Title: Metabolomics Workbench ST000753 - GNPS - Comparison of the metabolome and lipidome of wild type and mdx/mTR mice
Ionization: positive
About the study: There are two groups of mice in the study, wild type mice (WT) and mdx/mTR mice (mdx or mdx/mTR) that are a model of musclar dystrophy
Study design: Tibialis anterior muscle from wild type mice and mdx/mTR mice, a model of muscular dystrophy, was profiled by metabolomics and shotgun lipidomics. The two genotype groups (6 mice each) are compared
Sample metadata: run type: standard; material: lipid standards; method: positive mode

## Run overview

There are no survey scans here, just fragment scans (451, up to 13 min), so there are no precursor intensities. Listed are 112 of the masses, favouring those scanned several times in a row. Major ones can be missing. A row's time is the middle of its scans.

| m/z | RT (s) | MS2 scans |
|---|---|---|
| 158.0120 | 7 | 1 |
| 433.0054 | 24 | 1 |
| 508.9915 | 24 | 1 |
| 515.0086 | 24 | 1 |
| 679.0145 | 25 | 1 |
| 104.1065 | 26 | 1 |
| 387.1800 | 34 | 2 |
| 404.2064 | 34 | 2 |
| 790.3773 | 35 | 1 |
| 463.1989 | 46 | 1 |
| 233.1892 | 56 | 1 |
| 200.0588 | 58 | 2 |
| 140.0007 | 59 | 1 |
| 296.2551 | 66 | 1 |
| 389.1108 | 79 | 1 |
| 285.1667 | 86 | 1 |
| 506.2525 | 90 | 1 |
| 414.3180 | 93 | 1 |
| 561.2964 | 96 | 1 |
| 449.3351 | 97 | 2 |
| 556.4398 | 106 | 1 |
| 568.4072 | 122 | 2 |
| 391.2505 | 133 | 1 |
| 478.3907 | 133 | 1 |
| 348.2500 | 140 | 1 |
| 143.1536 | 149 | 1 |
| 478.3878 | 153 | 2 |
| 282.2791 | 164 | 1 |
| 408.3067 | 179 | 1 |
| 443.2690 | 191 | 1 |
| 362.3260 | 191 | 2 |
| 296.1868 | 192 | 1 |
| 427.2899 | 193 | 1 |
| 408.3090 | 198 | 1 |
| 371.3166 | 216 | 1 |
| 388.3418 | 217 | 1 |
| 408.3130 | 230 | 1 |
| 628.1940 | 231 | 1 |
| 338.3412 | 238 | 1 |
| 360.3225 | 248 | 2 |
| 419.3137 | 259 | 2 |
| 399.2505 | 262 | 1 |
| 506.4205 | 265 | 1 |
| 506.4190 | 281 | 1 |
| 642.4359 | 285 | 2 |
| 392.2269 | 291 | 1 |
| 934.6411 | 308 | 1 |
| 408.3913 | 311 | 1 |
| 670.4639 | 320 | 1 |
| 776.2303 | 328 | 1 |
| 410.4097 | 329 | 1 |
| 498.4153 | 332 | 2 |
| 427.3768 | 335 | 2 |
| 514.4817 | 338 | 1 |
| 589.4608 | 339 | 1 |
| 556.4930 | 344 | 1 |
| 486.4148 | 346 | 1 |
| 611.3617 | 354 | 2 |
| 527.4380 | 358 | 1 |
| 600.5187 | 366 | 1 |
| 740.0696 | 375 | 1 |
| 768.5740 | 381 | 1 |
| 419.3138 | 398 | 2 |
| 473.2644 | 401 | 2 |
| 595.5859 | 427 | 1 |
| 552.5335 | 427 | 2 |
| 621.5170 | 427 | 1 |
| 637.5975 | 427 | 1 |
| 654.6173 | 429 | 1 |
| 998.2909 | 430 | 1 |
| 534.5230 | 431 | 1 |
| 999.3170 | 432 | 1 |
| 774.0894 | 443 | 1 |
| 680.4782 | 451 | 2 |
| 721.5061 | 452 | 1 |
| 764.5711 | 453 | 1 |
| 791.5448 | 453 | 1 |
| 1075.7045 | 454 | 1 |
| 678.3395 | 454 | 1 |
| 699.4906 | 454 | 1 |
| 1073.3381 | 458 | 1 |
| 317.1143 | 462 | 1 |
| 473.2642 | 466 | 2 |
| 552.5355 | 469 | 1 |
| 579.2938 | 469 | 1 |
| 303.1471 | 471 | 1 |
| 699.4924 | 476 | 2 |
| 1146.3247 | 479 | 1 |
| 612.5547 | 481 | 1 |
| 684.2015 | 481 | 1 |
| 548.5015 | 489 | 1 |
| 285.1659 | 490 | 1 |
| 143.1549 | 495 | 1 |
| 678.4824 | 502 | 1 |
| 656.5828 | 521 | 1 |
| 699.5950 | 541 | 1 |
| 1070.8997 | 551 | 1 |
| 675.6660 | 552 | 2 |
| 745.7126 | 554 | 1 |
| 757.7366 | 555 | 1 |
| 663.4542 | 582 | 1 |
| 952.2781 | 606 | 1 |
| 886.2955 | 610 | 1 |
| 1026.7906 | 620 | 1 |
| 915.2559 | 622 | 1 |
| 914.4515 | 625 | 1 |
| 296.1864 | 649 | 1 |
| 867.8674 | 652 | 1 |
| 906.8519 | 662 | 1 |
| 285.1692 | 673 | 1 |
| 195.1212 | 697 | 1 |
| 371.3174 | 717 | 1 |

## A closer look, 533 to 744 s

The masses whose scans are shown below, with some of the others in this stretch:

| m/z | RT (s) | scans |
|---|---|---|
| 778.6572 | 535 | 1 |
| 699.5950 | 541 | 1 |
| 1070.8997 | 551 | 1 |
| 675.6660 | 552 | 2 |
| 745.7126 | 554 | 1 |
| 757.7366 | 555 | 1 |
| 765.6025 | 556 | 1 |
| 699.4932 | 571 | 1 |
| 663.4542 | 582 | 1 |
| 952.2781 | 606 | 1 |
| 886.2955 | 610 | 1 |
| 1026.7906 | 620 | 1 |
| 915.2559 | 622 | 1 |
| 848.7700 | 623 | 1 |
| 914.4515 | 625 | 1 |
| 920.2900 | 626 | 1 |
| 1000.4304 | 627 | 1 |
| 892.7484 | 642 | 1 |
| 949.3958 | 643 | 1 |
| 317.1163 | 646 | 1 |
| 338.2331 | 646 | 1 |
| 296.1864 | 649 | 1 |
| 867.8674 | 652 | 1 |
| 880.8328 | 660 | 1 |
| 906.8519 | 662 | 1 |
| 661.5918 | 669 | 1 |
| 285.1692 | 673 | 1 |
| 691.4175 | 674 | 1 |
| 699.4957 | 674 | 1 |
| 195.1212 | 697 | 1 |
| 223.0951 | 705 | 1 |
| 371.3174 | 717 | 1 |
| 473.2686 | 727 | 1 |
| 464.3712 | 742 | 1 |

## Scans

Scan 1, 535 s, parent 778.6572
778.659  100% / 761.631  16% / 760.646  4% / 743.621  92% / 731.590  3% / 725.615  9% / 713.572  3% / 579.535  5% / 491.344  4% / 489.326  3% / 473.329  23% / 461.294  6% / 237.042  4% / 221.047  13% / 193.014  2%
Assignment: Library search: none. No confident formula. Mass differences fit NH3 to 761.631, H2O + NH3 to 743.621.

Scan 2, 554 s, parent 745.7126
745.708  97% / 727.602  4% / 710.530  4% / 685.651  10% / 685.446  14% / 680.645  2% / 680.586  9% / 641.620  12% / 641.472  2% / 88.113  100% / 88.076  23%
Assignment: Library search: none. No confident formula. By mass alone: 88.113 C5H14N+, 88.076 C4H10NO+.

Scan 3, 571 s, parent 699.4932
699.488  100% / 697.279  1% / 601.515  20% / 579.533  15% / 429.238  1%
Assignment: C37H73NaO8P+; most likely C37H73O8P as [M+Na]+. No structure assigned. Confidence 0.80. Likely class: Glycerophospholipids.
Peak assignments: 699.488: precursor | 601.515: C37H70NaO4+ (loss of H3PO4) | 579.533: C35H72NaO4+ (loss of C2HO4P)

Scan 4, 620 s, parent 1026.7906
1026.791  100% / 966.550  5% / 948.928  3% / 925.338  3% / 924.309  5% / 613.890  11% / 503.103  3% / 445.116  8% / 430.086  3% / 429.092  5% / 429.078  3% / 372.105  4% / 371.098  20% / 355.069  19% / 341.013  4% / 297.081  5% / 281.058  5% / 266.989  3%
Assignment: Reads as siloxane background ion. A better scan would help confirm this. Confidence 0.93.

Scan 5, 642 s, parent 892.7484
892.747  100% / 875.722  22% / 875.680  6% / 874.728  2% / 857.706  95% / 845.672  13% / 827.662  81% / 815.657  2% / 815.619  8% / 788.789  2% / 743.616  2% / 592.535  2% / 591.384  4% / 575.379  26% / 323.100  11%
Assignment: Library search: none. No confident formula. Mass differences fit NH3 to 875.722, H2O + NH3 to 857.706.

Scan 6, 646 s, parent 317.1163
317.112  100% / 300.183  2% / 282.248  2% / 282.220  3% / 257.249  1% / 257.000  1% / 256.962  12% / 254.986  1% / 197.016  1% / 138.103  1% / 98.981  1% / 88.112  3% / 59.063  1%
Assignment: Ion formula probably C16H22KO4+. This ion alone may not settle the call.

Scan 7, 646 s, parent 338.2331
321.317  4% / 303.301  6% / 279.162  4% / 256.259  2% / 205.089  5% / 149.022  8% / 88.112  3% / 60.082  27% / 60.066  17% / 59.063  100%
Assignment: Ion formula probably C19H32NO4+. The call may need more than this one scan.

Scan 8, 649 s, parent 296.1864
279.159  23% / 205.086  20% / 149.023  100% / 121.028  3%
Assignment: Likely Dibutyl phthalate, CCCCOC(=O)c1ccccc1C(=O)OCCCC or a close isomer (C16H22O4, [M+NH4]+). Confidence 0.90. Likely class: Benzene and substituted derivatives.
Candidates for C16H22O4 [M+NH4]+, with the chance of each: 0.45 Dibutyl phthalate, CCCCOC(=O)c1ccccc1C(=O)OCCCC | 0.03 Diisobutyl phthalate, CC(C)COC(=O)c1ccccc1C(=O)OCC(C)C | 0.52 none of these
Peak assignments: 279.159: C16H23O4+ (loss of NH3) | 149.023: C8H5O3+

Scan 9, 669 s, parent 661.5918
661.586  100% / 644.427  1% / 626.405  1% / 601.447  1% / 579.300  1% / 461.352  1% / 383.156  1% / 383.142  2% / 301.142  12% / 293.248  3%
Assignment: Ion formula probably C44H78NaO2+. This ion alone may not settle the call.

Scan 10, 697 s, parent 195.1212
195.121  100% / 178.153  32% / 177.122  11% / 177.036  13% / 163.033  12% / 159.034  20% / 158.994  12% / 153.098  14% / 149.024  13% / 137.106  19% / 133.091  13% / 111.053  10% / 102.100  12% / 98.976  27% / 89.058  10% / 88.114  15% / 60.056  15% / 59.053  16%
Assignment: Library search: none. No confident formula. By mass alone: 89.058 C4H9O2+. Possible markers: 89.058 (polyethylene glycol unit).

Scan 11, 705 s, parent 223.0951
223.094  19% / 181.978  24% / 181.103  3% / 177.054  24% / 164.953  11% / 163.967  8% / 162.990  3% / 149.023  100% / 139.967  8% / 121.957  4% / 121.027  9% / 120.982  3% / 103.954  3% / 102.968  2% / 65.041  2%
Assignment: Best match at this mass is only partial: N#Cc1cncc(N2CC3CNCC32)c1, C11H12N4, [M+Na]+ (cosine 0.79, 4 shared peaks). Ranked ion formulas (unconfirmed): C12H15O4+, score 0.32. Mass differences fit C2H6O to 177.054.

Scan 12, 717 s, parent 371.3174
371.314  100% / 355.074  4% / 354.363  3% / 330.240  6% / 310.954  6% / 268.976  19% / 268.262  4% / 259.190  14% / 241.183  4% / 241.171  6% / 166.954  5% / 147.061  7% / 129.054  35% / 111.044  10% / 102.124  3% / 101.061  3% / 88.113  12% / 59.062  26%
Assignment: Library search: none. No confident formula. By mass alone: 101.061 C5H9O2+, 88.113 C5H14N+.

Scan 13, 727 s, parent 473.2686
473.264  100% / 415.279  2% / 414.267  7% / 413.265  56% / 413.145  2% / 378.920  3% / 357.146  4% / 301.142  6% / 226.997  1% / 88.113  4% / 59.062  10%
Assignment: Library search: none. Ranked ion formulas (unconfirmed): C23H41N2O6S+, score 0.09. By mass alone: 88.113 C5H14N+.

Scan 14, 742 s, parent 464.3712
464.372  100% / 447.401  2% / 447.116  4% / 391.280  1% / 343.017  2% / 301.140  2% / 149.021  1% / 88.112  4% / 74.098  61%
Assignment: Ion formula probably C28H50NO4+. Confidence 0.76. Likely class: Steroids and steroid derivatives.
Peak assignments: 464.372: precursor | 88.112: C5H14N+ | 74.098: C4H12N+

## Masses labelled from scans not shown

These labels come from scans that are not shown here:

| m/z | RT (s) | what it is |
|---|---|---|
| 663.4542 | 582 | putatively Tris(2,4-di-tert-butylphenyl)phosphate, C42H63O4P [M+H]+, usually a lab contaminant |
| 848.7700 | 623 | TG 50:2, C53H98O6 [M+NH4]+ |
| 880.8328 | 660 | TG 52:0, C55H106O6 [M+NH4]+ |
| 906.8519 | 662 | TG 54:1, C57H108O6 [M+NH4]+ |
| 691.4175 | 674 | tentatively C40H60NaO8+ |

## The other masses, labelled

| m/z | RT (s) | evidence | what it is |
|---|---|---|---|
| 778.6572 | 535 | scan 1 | unknown |
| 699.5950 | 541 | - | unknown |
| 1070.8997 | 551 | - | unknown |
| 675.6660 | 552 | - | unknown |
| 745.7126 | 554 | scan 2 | unknown |
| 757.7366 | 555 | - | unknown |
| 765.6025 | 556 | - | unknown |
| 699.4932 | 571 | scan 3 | probably C37H73O8P [M+Na]+ |
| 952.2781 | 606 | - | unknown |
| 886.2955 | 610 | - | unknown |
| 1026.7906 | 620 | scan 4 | probably a siloxane background ion |
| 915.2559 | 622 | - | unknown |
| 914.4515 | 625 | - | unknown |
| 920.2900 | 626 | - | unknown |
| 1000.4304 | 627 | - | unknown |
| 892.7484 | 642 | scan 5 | unknown |
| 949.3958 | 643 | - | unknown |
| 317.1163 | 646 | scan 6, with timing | probably [M+K]+ of the molecule that gives 296.1864 (likely Dibutyl phthalate or an isomer), usually a lab contaminant |
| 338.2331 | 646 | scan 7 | tentatively C19H32NO4+ |
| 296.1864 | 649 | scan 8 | likely Dibutyl phthalate or an isomer, C16H22O4 [M+NH4]+, usually a lab contaminant |
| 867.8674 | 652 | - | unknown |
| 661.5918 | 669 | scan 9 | tentatively C44H78NaO2+ |
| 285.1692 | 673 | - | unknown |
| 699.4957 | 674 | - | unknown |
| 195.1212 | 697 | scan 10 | unknown |
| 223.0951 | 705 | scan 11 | unknown |
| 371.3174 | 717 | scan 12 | unknown |
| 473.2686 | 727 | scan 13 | unknown |
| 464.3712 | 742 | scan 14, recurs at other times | tentatively C28H50NO4+ (perhaps background, or a peak's tail) |

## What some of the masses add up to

- At 649 s, 2 masses probably come from one molecule, likely Dibutyl phthalate or an isomer (C16H22O4), usually a lab contaminant: 296.1864 [M+NH4]+ and 317.1163 [M+K]+.